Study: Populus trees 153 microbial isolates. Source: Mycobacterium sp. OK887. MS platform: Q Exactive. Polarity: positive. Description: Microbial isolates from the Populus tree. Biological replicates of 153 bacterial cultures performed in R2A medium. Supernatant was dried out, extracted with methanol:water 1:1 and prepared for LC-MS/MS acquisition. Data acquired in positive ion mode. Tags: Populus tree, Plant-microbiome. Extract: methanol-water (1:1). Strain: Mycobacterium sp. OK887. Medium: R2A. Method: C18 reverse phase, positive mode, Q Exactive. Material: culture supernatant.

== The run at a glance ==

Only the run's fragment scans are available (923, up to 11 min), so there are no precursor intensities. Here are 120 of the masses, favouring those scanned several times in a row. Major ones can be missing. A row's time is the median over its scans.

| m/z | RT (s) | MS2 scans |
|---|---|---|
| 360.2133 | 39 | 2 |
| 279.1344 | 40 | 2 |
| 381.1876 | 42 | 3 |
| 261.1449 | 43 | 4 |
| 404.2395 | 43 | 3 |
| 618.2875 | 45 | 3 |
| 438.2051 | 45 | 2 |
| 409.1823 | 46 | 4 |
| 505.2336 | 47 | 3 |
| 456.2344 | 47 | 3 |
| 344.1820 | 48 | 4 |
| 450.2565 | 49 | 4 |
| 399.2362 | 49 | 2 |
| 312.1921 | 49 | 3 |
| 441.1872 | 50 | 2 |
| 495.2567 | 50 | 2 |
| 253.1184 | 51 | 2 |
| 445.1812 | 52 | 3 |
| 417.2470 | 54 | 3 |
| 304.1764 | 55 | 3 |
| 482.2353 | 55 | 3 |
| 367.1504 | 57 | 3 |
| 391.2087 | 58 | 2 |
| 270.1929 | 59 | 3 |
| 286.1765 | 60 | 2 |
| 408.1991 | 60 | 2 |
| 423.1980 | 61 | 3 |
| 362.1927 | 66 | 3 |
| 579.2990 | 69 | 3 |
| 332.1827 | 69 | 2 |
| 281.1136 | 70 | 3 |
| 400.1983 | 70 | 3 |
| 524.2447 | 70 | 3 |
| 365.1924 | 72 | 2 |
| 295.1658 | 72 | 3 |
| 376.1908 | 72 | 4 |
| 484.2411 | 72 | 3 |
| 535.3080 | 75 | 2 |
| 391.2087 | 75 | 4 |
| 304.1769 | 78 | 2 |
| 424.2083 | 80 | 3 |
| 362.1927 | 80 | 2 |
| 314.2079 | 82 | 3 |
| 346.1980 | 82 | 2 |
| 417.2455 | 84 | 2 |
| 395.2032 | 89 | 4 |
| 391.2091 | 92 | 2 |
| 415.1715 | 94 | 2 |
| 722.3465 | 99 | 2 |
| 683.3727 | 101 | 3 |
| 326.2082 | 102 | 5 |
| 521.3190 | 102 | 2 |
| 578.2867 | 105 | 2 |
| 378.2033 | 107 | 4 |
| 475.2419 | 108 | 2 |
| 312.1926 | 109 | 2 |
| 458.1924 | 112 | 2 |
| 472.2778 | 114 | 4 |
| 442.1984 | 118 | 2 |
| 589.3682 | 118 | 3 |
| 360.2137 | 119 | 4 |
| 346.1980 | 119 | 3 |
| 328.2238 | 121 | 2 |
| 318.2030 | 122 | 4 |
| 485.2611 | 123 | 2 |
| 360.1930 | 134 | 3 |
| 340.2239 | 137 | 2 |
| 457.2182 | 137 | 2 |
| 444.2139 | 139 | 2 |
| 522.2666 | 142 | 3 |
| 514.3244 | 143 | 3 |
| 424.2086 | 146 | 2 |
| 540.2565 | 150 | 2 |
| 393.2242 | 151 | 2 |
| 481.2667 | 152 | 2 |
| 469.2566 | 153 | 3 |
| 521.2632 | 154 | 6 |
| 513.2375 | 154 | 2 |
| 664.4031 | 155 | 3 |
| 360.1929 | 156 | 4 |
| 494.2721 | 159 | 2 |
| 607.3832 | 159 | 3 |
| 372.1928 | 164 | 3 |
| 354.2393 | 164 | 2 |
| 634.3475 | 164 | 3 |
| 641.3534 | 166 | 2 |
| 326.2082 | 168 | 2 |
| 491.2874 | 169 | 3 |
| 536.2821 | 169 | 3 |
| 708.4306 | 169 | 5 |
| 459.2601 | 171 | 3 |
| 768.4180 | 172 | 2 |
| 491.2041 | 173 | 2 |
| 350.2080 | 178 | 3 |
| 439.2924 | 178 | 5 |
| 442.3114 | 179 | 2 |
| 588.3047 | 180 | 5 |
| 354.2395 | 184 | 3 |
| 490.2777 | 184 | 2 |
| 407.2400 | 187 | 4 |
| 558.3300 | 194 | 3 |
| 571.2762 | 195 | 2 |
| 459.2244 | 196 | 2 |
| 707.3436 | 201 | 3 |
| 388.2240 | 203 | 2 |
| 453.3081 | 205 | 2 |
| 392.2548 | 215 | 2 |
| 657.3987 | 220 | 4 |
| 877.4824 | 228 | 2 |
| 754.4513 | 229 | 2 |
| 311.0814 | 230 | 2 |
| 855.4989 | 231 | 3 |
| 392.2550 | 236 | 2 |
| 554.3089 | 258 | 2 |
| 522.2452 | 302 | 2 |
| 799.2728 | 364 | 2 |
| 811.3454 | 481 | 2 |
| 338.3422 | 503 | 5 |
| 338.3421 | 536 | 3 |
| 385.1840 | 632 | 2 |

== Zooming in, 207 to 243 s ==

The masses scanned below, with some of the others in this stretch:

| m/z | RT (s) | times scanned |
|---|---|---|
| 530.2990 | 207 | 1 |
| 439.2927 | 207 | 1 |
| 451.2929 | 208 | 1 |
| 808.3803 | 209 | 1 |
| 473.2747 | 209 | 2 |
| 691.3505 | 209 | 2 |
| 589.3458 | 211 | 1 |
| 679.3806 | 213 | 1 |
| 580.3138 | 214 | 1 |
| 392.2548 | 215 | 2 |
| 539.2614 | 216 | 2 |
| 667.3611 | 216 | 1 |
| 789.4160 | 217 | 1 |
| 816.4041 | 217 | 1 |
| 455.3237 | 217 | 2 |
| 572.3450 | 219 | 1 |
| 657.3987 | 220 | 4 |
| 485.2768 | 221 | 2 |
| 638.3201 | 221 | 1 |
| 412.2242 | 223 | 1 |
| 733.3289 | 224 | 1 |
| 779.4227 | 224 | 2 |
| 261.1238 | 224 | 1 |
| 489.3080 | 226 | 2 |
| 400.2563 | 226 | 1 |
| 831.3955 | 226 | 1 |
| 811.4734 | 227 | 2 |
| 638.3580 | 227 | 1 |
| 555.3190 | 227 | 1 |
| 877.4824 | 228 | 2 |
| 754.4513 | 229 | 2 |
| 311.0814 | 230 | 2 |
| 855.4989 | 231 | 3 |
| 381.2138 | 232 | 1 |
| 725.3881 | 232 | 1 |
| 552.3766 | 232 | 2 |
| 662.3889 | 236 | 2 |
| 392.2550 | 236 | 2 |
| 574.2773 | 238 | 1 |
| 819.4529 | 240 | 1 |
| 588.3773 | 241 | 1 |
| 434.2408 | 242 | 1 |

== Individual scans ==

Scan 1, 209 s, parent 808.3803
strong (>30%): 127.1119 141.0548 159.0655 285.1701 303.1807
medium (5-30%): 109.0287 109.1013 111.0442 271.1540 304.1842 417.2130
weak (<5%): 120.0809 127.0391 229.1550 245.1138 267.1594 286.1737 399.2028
Fragments with one fitting formula: 159.0655 C7H11O4+, 141.0548 C7H9O3+, 127.1119 C8H15O+, 111.0442 C6H7O2+, 109.1013 C8H13+, 109.0287 C6H5O2+.

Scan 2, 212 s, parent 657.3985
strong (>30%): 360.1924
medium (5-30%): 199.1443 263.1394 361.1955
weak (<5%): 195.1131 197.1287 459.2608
Likely CC(C)C(N)C(=O)NC(C(=O)NC(C(=O)N1CCCC1C(=O)N1CCCC1C(=O)NC(Cc1ccccc1)C(=O)O)C(C)C)C(C)C or a close isomer (C34H52N6O7, [M+H]+). Class: Polypeptides.
Fragment ions:
  m/z 197.1287 C10H17N2O2+
  m/z 199.1443 C10H19N2O2+
  m/z 263.1394 C14H19N2O3+
  m/z 360.1924 C19H26N3O4+

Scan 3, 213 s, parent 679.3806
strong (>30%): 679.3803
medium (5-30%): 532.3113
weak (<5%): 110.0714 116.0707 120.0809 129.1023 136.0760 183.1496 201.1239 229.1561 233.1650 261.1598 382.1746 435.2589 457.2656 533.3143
Likely formula C34H52N6O7 ([M+Na]+, ion C34H52N6NaO7+).
Fragment ions:
  m/z 110.0714 C5H8N3+
  m/z 116.0707 C5H10NO2+
  m/z 382.1746 C19H25N3NaO4+
  m/z 679.3803 precursor
Structure candidates for C34H52N6O7 [M+Na]+, most likely first:
  CC(C)C(N)C(=O)NC(C(=O)NC(C(=O)N1CCCC1C(=O)N1CCCC1C(=O)NC(Cc1ccccc1)C(=O)O)C(C)C)C(C)C: 0.17
  other: 0.83

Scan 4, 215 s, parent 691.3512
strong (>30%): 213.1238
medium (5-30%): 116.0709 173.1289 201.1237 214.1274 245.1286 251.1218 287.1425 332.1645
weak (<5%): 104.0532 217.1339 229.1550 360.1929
Tentative composition C33H51N6O8S+. Class: Polypeptides.
Fragment ions:
  m/z 116.0709 C5H10NO2+
  m/z 173.1289 C8H17N2O2+
  m/z 201.1237 C9H17N2O3+
  m/z 213.1238 C10H17N2O3+
  m/z 245.1286 C14H17N2O2+
  m/z 251.1218 C13H19N2OS+

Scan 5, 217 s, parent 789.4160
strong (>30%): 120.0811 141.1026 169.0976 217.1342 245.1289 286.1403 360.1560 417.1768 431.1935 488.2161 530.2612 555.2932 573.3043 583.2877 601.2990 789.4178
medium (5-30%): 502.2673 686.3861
Tentative composition C37H57N8O11+.
Fragment ions:
  m/z 141.1026 C7H13N2O+
  m/z 169.0976 C8H13N2O2+
  m/z 217.1342 C13H17N2O+
  m/z 245.1289 C14H17N2O2+
  m/z 502.2673 C25H36N5O6+
  m/z 686.3861 C34H52N7O8+
  m/z 789.4178 precursor

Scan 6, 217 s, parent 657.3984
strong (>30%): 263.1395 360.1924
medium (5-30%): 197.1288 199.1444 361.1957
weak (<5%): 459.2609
Likely CC(C)C(N)C(=O)NC(C(=O)NC(C(=O)N1CCCC1C(=O)N1CCCC1C(=O)NC(Cc1ccccc1)C(=O)O)C(C)C)C(C)C or a close isomer (C34H52N6O7, [M+H]+). Class: Polypeptides.
Fragment ions:
  m/z 197.1288 C10H17N2O2+
  m/z 199.1444 C10H19N2O2+
  m/z 263.1395 C14H19N2O3+
  m/z 360.1924 C19H26N3O4+

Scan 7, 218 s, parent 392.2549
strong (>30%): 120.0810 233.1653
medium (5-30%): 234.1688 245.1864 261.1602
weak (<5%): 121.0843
Tentatively Phe-Leu-Leu, CC(C)CC(NC(=O)C(CC(C)C)NC(=O)C(N)Cc1ccccc1)C(=O)O or a related isomer (C21H33N3O4, [M+H]+).
Fragment ions:
  m/z 233.1653 C14H21N2O+
  m/z 245.1864 C12H25N2O3+
  m/z 261.1602 C15H21N2O2+
Structure candidates for C21H33N3O4 [M+H]+, most likely first:
  Phe-Leu-Leu, CC(C)CC(NC(=O)C(CC(C)C)NC(=O)C(N)Cc1ccccc1)C(=O)O: 0.34
  Phe-Leu-Ile, CCC(C)C(NC(=O)C(CC(C)C)NC(=O)C(N)Cc1ccccc1)C(=O)O: 0.14
  Phe-Ile-Leu, CCC(C)C(NC(=O)C(N)Cc1ccccc1)C(=O)NC(CC(C)C)C(=O)O: 0.08
  Phe-Ile-Ile, CCC(C)C(NC(=O)C(NC(=O)C(N)Cc1ccccc1)C(C)CC)C(=O)O: 0.05
  other: 0.39

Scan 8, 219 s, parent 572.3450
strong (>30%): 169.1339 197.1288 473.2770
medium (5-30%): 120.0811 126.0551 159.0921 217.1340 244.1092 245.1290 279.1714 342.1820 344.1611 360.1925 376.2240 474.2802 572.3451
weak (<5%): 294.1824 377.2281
Tentatively CC(C)CC(NC(=O)C(Cc1ccccc1)NC(=O)C1CCCN1C(=O)C1CCCN1C(=O)C(N)C(C)C)C(=O)O or a related isomer (C30H45N5O6, [M+H]+).
Fragment ions:
  m/z 126.0551 C6H8NO2+
  m/z 159.0921 C10H11N2+
  m/z 169.1339 C9H17N2O+
  m/z 197.1288 C10H17N2O2+
  m/z 217.1340 C13H17N2O+
  m/z 245.1290 C14H17N2O2+
  m/z 279.1714 C15H23N2O3+
  m/z 294.1824 C15H24N3O3+
  m/z 342.1820 C19H24N3O3+
  m/z 344.1611 C18H22N3O4+
  m/z 360.1925 C19H26N3O4+
  m/z 376.2240 C20H30N3O4+
  m/z 473.2770 C25H37N4O5+ (loss of C5H9NO)
  m/z 572.3451 precursor

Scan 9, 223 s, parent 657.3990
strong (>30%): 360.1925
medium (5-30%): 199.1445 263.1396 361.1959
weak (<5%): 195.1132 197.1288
Likely CC(C)C(N)C(=O)NC(C(=O)NC(C(=O)N1CCCC1C(=O)N1CCCC1C(=O)NC(Cc1ccccc1)C(=O)O)C(C)C)C(C)C or a close isomer (C34H52N6O7, [M+H]+).
Fragment ions:
  m/z 197.1288 C10H17N2O2+
  m/z 199.1445 C10H19N2O2+
  m/z 263.1396 C14H19N2O3+
  m/z 360.1925 C19H26N3O4+

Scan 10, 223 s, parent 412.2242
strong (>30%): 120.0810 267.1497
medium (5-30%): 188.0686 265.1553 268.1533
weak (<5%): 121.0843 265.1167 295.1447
Likely Phe-Phe-Val, CC(C)C(NC(=O)C(Cc1ccccc1)NC(=O)C(N)Cc1ccccc1)C(=O)O or a close isomer (C23H29N3O4, [M+H]+).
Fragment ions:
  m/z 265.1553 C14H21N2O3+
  m/z 267.1497 C17H19N2O+
  m/z 295.1447 C18H19N2O2+

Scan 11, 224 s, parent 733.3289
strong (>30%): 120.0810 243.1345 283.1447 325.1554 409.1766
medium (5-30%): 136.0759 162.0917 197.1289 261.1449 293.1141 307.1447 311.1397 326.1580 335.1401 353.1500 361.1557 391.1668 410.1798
Not annotated.

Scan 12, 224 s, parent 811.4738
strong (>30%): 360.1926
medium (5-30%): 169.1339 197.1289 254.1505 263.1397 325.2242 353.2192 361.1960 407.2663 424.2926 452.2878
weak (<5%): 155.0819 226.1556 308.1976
Tentative composition C41H63N8O9+.
Fragment ions:
  m/z 169.1339 C9H17N2O+
  m/z 197.1289 C10H17N2O2+
  m/z 254.1505 C12H20N3O3+
  m/z 263.1397 C14H19N2O3+
  m/z 308.1976 C16H26N3O3+
  m/z 325.2242 C16H29N4O3+
  m/z 424.2926 C21H38N5O4+
  m/z 452.2878 C22H38N5O5+

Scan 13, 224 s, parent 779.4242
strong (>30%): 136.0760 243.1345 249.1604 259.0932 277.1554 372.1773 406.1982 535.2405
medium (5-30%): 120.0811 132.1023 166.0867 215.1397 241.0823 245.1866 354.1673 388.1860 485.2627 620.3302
Fragments with one fitting formula: 166.0867 C9H12NO2+, 132.1023 C6H14NO2+.

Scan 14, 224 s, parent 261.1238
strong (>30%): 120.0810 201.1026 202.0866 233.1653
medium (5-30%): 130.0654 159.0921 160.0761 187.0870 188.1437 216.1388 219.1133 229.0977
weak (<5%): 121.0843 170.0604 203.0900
[M+H]+ of C14H16N2O3; best candidate, uncertain: methyl (2S)-2-acetamido-3-(1H-indol-3-yl)propanoate, COC(=O)C(Cc1c[nH]c2ccccc12)NC(C)=O.
Fragment ions:
  m/z 130.0654 C9H8N+
  m/z 159.0921 C10H11N2+
  m/z 160.0761 C10H10NO+
  m/z 170.0604 C11H8NO+ (loss of C3H9NO2)
  m/z 187.0870 C11H11N2O+ (loss of C3H6O2)
  m/z 201.1026 C12H13N2O+ (loss of C2H4O2)
  m/z 202.0866 C12H12NO2+ (loss of C2H5NO)
  m/z 219.1133 C12H15N2O2+ (loss of C2H2O)
  m/z 229.0977 C13H13N2O2+ (loss of CH4O)
Structure candidates for C14H16N2O3 [M+H]+, most likely first:
  methyl (2S)-2-acetamido-3-(1H-indol-3-yl)propanoate, COC(=O)C(Cc1c[nH]c2ccccc12)NC(C)=O: 0.62
  N-acetyl-N-[2-(5-hydroxy-1H-indol-3-yl)ethyl]acetamide, CC(=O)N(CCc1c[nH]c2ccc(O)cc12)C(C)=O: 0.06
  other: 0.32

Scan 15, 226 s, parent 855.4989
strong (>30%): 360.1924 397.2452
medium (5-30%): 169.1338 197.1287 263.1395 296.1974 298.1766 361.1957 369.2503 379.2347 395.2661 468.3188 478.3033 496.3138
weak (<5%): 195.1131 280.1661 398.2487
Tentatively CC(C)C(NC(=O)C(NC(=O)C1CCCN1C(=O)C(N)C(C)O)C(C)C)C(=O)NC(C(=O)N1CCCC1C(=O)N1CCCC1C(=O)NC(Cc1ccccc1)C(=O)O)C(C)C or a related isomer (C43H66N8O10, [M+H]+). Class: Polypeptides.
Fragment ions:
  m/z 169.1338 C9H17N2O+
  m/z 197.1287 C10H17N2O2+
  m/z 263.1395 C14H19N2O3+
  m/z 280.1661 C14H22N3O3+
  m/z 296.1974 C15H26N3O3+

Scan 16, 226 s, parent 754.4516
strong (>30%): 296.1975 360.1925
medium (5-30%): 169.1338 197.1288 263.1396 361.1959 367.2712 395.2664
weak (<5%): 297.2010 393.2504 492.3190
Likely formula C39H59N7O8 ([M+H]+, ion C39H60N7O8+).
Fragment ions:
  m/z 169.1338 C9H17N2O+
  m/z 197.1288 C10H17N2O2+
  m/z 263.1396 C14H19N2O3+
  m/z 296.1975 C15H26N3O3+
  m/z 367.2712 C19H35N4O3+
  m/z 395.2664 C20H35N4O4+
Structure candidates for C39H59N7O8 [M+H]+, most likely first:
  CC(C)C(N)C(=O)N1CCCC1C(=O)NC(C(=O)NC(C(=O)N1CCCC1C(=O)N1CCCC1C(=O)NC(Cc1ccccc1)C(=O)O)C(C)C)C(C)C (in silico): 0.12
  other: 0.88

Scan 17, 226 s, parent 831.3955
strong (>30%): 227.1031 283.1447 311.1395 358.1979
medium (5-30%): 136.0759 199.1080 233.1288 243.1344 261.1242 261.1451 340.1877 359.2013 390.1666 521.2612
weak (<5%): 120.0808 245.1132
Tentatively CC(C)CC(NC(=O)C(CCC(=O)O)NC(=O)C1CCCN1C(=O)C(Cc1ccc(O)cc1)NC(=O)C(Cc1ccccc1)NC(=O)C(N)Cc1ccc(O)cc1)C(=O)O or a related isomer (C43H54N6O11, [M+H]+).
Fragment ions:
  m/z 199.1080 C9H15N2O3+
  m/z 227.1031 C10H15N2O4+
  m/z 233.1288 C13H17N2O2+
  m/z 243.1344 C11H19N2O4+
  m/z 245.1132 C10H17N2O5+
  m/z 261.1242 C14H17N2O3+
  m/z 283.1447 C17H19N2O2+
  m/z 311.1395 C18H19N2O3+
  m/z 340.1877 C16H26N3O5+
  m/z 358.1979 C16H28N3O6+
  m/z 390.1666 C19H24N3O6+
  m/z 521.2612 C25H37N4O8+
Structure candidates for C43H54N6O11 [M+H]+, most likely first:
  CC(C)CC(NC(=O)C(CCC(=O)O)NC(=O)C1CCCN1C(=O)C(Cc1ccc(O)cc1)NC(=O)C(Cc1ccccc1)NC(=O)C(N)Cc1ccc(O)cc1)C(=O)O: 0.38
  other: 0.62

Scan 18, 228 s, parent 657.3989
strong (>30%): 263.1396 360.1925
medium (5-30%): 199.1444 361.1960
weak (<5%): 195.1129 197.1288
Likely CC(C)C(N)C(=O)NC(C(=O)NC(C(=O)N1CCCC1C(=O)N1CCCC1C(=O)NC(Cc1ccccc1)C(=O)O)C(C)C)C(C)C or a close isomer (C34H52N6O7, [M+H]+).
Fragment ions:
  m/z 197.1288 C10H17N2O2+
  m/z 199.1444 C10H19N2O2+
  m/z 263.1396 C14H19N2O3+
  m/z 360.1925 C19H26N3O4+

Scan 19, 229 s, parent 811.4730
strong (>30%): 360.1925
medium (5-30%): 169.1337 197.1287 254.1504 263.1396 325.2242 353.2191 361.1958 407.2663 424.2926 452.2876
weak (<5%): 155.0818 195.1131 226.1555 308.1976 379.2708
Tentative composition C41H63N8O9+.
Fragment ions:
  m/z 169.1337 C9H17N2O+
  m/z 197.1287 C10H17N2O2+
  m/z 254.1504 C12H20N3O3+
  m/z 263.1396 C14H19N2O3+
  m/z 308.1976 C16H26N3O3+
  m/z 325.2242 C16H29N4O3+
  m/z 424.2926 C21H38N5O4+

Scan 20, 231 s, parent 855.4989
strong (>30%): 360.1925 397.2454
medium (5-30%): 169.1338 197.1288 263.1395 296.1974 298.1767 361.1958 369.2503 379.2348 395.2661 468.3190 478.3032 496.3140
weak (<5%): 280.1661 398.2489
Tentatively CC(C)C(NC(=O)C(NC(=O)C1CCCN1C(=O)C(N)C(C)O)C(C)C)C(=O)NC(C(=O)N1CCCC1C(=O)N1CCCC1C(=O)NC(Cc1ccccc1)C(=O)O)C(C)C or a related isomer (C43H66N8O10, [M+H]+).
Fragment ions:
  m/z 169.1338 C9H17N2O+
  m/z 197.1288 C10H17N2O2+
  m/z 263.1395 C14H19N2O3+
  m/z 296.1974 C15H26N3O3+

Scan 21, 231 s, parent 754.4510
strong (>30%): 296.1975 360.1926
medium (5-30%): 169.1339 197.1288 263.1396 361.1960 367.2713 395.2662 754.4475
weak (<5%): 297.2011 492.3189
Likely formula C39H59N7O8 ([M+H]+, ion C39H60N7O8+).
Fragment ions:
  m/z 169.1339 C9H17N2O+
  m/z 197.1288 C10H17N2O2+
  m/z 263.1396 C14H19N2O3+
  m/z 296.1975 C15H26N3O3+
  m/z 367.2713 C19H35N4O3+
  m/z 395.2662 C20H35N4O4+
  m/z 754.4475 precursor
Structure candidates for C39H59N7O8 [M+H]+, most likely first:
  CC(C)C(N)C(=O)N1CCCC1C(=O)NC(C(=O)NC(C(=O)N1CCCC1C(=O)N1CCCC1C(=O)NC(Cc1ccccc1)C(=O)O)C(C)C)C(C)C (in silico): 0.12
  other: 0.88

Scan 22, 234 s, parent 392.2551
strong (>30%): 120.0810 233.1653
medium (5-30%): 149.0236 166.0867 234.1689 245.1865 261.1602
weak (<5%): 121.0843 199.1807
Tentatively Phe-Leu-Leu, CC(C)CC(NC(=O)C(CC(C)C)NC(=O)C(N)Cc1ccccc1)C(=O)O or a related isomer (C21H33N3O4, [M+H]+). Class: Polypeptides.
Fragment ions:
  m/z 149.0236 C8H5O3+
  m/z 166.0867 C9H12NO2+
  m/z 233.1653 C14H21N2O+
  m/z 245.1865 C12H25N2O3+
  m/z 261.1602 C15H21N2O2+
Structure candidates for C21H33N3O4 [M+H]+, most likely first:
  Phe-Leu-Leu, CC(C)CC(NC(=O)C(CC(C)C)NC(=O)C(N)Cc1ccccc1)C(=O)O: 0.34
  Phe-Leu-Ile, CCC(C)C(NC(=O)C(CC(C)C)NC(=O)C(N)Cc1ccccc1)C(=O)O: 0.14
  Phe-Ile-Leu, CCC(C)C(NC(=O)C(N)Cc1ccccc1)C(=O)NC(CC(C)C)C(=O)O: 0.08
  Phe-Ile-Ile, CCC(C)C(NC(=O)C(NC(=O)C(N)Cc1ccccc1)C(C)CC)C(=O)O: 0.05
  other: 0.39

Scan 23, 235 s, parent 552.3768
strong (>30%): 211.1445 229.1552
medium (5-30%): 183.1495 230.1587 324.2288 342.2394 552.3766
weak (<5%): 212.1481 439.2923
Likely formula C28H49N5O6 ([M+H]+, ion C28H50N5O6+).
Fragment ions:
  m/z 183.1495 C10H19N2O+
  m/z 211.1445 C11H19N2O2+
  m/z 229.1552 C11H21N2O3+
  m/z 324.2288 C17H30N3O3+
  m/z 342.2394 C17H32N3O4+
  m/z 552.3766 precursor
Structure candidates for C28H49N5O6 [M+H]+, most likely first:
  CC(C)CC(N)C(=O)N1CCCC1C(=O)NC(CC(C)C)C(=O)N1CCCC1C(=O)NC(CC(C)C)C(=O)O: 0.33
  CCC(C)C(N)C(=O)N1CCCC1C(=O)NC(C(=O)N1CCCC1C(=O)NC(C(=O)O)C(C)CC)C(C)CC (in silico): 0.10
  other: 0.57

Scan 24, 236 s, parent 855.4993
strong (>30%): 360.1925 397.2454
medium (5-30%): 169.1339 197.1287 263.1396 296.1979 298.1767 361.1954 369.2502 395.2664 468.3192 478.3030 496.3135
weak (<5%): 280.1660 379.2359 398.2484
Tentatively CC(C)C(NC(=O)C(NC(=O)C1CCCN1C(=O)C(N)C(C)O)C(C)C)C(=O)NC(C(=O)N1CCCC1C(=O)N1CCCC1C(=O)NC(Cc1ccccc1)C(=O)O)C(C)C or a related isomer (C43H66N8O10, [M+H]+).
Fragment ions:
  m/z 169.1339 C9H17N2O+
  m/z 197.1287 C10H17N2O2+
  m/z 263.1396 C14H19N2O3+
  m/z 280.1660 C14H22N3O3+
  m/z 296.1979 C15H26N3O3+
  m/z 468.3192 C23H42N5O5+

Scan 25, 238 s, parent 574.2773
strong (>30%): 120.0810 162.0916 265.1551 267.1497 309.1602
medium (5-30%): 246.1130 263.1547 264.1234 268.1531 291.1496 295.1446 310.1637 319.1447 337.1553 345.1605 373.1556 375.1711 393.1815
Likely formula C29H39N3O9 ([M+H]+, ion C29H40N3O9+).
Fragment ions:
  m/z 162.0916 C10H12NO+
  m/z 246.1130 C14H16NO3+
  m/z 263.1547 C18H19N2+
  m/z 264.1234 C14H18NO4+
  m/z 265.1551 C14H21N2O3+
  m/z 267.1497 C17H19N2O+
  m/z 291.1496 C19H19N2O+
  m/z 295.1446 C18H19N2O2+
  m/z 309.1602 C19H21N2O2+
  m/z 319.1447 C20H19N2O2+
  m/z 337.1553 C20H21N2O3+
  m/z 393.1815 C23H25N2O4+

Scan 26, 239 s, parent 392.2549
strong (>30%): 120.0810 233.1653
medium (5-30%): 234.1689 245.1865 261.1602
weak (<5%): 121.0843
Tentatively Phe-Leu-Leu, CC(C)CC(NC(=O)C(CC(C)C)NC(=O)C(N)Cc1ccccc1)C(=O)O or a related isomer (C21H33N3O4, [M+H]+).
Fragment ions:
  m/z 233.1653 C14H21N2O+
  m/z 245.1865 C12H25N2O3+
  m/z 261.1602 C15H21N2O2+
Structure candidates for C21H33N3O4 [M+H]+, most likely first:
  Phe-Leu-Leu, CC(C)CC(NC(=O)C(CC(C)C)NC(=O)C(N)Cc1ccccc1)C(=O)O: 0.34
  Phe-Leu-Ile, CCC(C)C(NC(=O)C(CC(C)C)NC(=O)C(N)Cc1ccccc1)C(=O)O: 0.14
  Phe-Ile-Leu, CCC(C)C(NC(=O)C(N)Cc1ccccc1)C(=O)NC(CC(C)C)C(=O)O: 0.08
  Phe-Ile-Ile, CCC(C)C(NC(=O)C(NC(=O)C(N)Cc1ccccc1)C(C)CC)C(=O)O: 0.05
  other: 0.39

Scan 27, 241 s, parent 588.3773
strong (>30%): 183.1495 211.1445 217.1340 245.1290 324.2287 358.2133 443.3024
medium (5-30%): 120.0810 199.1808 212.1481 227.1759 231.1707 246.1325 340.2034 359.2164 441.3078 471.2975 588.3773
Likely formula C31H49N5O6 ([M+H]+, ion C31H50N5O6+).
Fragment ions:
  m/z 183.1495 C10H19N2O+
  m/z 199.1808 C11H23N2O+
  m/z 211.1445 C11H19N2O2+
  m/z 217.1340 C13H17N2O+
  m/z 227.1759 C12H23N2O2+
  m/z 231.1707 C11H23N2O3+
  m/z 245.1290 C14H17N2O2+
  m/z 324.2287 C17H30N3O3+
  m/z 358.2133 C20H28N3O3+
  m/z 441.3078 C22H41N4O5+
  m/z 443.3024 C25H39N4O3+
  m/z 471.2975 C26H39N4O4+
  m/z 588.3773 precursor
Structure candidates for C31H49N5O6 [M+H]+, most likely first:
  CCC(C)C(NC(=O)C(NC(=O)C1CCCN1C(=O)C(N)Cc1ccccc1)C(C)CC)C(=O)NC(C(=O)O)C(C)C: 0.15
  CCC(C)C(NC(=O)C1CCCN1C(=O)C(N)Cc1ccccc1)C(=O)NC(CC(C)C)C(=O)NC(C(=O)O)C(C)C: 0.04
  other: 0.81

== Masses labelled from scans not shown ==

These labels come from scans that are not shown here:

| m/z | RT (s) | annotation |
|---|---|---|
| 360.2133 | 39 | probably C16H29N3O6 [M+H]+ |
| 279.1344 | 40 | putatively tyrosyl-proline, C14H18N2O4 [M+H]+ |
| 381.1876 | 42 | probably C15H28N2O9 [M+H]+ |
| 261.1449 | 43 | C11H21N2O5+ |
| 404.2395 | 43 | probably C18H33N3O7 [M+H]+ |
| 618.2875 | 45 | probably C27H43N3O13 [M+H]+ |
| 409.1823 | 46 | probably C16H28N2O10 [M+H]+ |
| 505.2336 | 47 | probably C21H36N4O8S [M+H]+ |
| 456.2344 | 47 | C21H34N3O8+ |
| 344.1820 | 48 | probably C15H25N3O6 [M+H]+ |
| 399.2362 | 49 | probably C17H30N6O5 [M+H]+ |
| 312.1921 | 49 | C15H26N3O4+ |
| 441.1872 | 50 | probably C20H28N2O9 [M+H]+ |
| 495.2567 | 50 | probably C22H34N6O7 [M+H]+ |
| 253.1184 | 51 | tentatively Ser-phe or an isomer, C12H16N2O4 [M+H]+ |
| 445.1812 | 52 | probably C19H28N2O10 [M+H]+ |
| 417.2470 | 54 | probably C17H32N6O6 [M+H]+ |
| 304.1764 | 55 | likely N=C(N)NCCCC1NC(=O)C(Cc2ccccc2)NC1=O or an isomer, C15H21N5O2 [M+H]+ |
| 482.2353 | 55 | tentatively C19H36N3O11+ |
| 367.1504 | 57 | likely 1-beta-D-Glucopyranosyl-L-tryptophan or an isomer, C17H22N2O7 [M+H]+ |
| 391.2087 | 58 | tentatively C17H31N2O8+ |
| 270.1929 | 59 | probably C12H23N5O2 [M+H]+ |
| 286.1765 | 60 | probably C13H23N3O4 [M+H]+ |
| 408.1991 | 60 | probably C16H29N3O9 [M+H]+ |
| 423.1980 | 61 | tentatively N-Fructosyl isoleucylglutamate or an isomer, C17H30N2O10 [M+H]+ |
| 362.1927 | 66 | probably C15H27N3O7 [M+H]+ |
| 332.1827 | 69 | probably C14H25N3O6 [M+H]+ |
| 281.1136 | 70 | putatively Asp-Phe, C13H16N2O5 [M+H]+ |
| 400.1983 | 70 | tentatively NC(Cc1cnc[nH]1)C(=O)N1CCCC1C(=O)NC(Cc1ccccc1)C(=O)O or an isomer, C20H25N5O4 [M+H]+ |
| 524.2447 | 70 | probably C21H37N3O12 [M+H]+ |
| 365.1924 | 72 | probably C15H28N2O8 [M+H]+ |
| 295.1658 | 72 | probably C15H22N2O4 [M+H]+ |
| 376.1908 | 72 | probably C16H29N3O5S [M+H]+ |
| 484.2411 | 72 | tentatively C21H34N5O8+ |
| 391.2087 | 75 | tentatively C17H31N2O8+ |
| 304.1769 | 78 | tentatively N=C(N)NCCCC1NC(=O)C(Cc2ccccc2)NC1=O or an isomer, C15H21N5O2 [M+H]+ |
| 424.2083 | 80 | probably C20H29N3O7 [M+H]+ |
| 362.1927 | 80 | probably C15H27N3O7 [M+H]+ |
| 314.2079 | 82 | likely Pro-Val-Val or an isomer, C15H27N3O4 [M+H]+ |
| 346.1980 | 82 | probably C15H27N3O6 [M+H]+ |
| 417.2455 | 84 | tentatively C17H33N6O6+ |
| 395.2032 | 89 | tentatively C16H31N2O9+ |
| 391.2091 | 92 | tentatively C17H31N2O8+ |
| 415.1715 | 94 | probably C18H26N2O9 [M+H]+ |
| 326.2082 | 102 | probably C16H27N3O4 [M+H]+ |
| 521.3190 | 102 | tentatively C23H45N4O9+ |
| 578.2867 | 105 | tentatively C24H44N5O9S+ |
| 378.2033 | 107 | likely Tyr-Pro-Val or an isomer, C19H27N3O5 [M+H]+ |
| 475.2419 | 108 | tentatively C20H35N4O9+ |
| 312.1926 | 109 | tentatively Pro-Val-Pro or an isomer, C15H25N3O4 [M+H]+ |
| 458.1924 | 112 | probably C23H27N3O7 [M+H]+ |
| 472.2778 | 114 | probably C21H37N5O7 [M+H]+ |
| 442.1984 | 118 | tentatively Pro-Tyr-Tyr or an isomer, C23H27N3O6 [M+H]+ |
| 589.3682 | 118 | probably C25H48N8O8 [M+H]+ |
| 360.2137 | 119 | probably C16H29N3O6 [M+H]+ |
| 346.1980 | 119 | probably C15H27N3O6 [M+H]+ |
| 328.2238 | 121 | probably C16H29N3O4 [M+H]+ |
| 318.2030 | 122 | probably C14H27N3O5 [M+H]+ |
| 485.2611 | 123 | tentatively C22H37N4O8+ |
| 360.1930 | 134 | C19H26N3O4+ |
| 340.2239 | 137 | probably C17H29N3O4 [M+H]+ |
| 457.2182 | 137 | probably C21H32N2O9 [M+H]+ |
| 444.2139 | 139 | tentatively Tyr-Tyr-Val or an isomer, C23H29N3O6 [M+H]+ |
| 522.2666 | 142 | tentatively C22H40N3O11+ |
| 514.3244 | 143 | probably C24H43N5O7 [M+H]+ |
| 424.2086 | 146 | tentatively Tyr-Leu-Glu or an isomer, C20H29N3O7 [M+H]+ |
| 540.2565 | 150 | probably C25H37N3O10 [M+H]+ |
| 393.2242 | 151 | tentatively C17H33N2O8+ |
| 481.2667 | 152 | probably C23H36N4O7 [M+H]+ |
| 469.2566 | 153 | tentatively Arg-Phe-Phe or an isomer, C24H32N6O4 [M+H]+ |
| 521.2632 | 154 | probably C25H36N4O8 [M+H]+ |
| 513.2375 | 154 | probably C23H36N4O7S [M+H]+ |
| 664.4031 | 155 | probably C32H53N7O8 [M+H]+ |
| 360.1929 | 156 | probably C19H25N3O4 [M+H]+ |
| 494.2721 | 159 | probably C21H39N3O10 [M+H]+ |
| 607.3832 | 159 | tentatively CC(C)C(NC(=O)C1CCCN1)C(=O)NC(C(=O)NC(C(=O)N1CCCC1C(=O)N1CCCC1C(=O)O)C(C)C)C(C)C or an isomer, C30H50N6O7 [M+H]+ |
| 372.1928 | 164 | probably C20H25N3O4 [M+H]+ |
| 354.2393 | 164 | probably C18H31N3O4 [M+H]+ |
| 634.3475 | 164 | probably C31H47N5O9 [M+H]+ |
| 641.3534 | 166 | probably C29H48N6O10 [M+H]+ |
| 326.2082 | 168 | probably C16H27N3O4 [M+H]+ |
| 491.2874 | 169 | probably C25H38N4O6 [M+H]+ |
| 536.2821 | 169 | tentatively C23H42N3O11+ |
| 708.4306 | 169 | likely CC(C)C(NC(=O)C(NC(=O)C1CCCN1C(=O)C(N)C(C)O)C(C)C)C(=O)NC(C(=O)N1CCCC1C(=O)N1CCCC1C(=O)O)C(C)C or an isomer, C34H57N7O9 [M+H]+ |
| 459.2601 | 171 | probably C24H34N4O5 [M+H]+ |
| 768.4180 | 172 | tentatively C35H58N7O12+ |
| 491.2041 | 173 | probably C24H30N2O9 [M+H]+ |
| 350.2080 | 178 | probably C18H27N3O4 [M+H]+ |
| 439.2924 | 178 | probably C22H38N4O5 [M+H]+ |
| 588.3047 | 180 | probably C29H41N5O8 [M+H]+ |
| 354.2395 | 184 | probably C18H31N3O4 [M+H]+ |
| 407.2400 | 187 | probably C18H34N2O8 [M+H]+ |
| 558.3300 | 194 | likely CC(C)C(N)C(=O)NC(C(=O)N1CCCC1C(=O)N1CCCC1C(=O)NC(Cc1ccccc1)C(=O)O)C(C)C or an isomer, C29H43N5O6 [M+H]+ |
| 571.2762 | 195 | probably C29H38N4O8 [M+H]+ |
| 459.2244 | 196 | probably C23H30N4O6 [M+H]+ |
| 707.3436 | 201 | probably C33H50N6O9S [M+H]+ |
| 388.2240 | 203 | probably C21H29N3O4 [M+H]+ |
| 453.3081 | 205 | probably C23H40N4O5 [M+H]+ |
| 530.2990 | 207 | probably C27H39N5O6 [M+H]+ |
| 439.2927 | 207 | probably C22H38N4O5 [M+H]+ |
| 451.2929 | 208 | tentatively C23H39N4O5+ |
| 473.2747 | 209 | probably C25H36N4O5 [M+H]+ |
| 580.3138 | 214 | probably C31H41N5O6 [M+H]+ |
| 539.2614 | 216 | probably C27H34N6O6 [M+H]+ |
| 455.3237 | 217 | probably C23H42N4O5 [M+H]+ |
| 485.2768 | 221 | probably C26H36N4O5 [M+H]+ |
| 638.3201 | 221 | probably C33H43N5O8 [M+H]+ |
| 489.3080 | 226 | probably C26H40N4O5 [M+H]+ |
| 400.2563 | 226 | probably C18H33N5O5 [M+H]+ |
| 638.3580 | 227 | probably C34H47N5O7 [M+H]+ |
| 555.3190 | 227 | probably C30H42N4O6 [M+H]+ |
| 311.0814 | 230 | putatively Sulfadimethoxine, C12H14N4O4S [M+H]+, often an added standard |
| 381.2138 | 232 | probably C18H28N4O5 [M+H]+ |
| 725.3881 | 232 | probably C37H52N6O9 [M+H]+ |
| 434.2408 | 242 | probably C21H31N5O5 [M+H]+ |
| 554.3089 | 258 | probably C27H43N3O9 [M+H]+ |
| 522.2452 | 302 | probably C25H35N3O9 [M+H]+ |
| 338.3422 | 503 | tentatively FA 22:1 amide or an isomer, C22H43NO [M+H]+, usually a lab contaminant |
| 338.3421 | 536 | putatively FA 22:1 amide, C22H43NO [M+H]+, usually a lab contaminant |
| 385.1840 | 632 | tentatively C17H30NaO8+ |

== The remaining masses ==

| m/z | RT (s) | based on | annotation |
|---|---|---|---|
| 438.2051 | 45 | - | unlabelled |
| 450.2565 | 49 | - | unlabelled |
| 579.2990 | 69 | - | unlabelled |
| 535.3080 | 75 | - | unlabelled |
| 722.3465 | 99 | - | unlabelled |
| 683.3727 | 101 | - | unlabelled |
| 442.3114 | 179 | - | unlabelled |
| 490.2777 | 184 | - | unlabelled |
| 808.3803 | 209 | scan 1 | unlabelled |
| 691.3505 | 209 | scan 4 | tentatively C33H51N6O8S+ |
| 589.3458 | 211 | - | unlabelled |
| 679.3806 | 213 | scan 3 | probably C34H52N6O7 [M+Na]+ |
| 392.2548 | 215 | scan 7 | tentatively Phe-Leu-Leu or an isomer, C21H33N3O4 [M+H]+ |
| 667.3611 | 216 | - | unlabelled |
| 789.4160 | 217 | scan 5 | tentatively C37H57N8O11+ |
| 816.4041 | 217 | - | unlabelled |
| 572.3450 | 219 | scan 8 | tentatively CC(C)CC(NC(=O)C(Cc1ccccc1)NC(=O)C1CCCN1C(=O)C1CCCN1C(=O)C(N)C(C)C)C(=O)O or an isomer, C30H45N5O6 [M+H]+ |
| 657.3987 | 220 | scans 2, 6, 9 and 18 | likely CC(C)C(N)C(=O)NC(C(=O)NC(C(=O)N1CCCC1C(=O)N1CCCC1C(=O)NC(Cc1ccccc1)C(=O)O)C(C)C)C(C)C or an isomer, C34H52N6O7 [M+H]+ |
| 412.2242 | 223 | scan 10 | likely Phe-Phe-Val or an isomer, C23H29N3O4 [M+H]+ |
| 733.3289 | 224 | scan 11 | unlabelled |
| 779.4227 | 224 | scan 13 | unlabelled |
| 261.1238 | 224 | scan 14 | tentatively methyl (2S)-2-acetamido-3-(1H-indol-3-yl)propanoate, C14H16N2O3 [M+H]+ |
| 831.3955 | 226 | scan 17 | tentatively CC(C)CC(NC(=O)C(CCC(=O)O)NC(=O)C1CCCN1C(=O)C(Cc1ccc(O)cc1)NC(=O)C(Cc1ccccc1)NC(=O)C(N)Cc1ccc(O)cc1)C(=O)O or an isomer, C43H54N6O11 [M+H]+ |
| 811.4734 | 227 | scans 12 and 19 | tentatively C41H63N8O9+ |
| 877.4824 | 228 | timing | probably [M+Na]+ of the molecule that gives 855.4989 (C43H66N8O10) |
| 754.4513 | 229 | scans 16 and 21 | probably C39H59N7O8 [M+H]+ |
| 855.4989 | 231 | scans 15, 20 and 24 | tentatively CC(C)C(NC(=O)C(NC(=O)C1CCCN1C(=O)C(N)C(C)O)C(C)C)C(=O)NC(C(=O)N1CCCC1C(=O)N1CCCC1C(=O)NC(Cc1ccccc1)C(=O)O)C(C)C or an isomer, C43H66N8O10 [M+H]+ |
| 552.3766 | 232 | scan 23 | probably C28H49N5O6 [M+H]+ |
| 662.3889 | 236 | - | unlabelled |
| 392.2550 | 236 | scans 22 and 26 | tentatively Phe-Leu-Leu or an isomer, C21H33N3O4 [M+H]+ |
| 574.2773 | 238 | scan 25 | probably C29H39N3O9 [M+H]+ |
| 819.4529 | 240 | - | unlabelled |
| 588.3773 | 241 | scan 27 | probably C31H49N5O6 [M+H]+ |
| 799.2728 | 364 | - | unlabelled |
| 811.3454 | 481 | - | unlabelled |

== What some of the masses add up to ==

- At 231 s, 2 masses probably come from one molecule, tentatively CC(C)C(NC(=O)C(NC(=O)C1CCCN1C(=O)C(N)C(C)O)C(C)C)C(=O)NC(C(=O)N1CCCC1C(=O)N1CCCC1C(=O)NC(Cc1ccccc1)C(=O)O)C(C)C or an isomer (C43H66N8O10): 855.4989 [M+H]+ and 877.4824 [M+Na]+.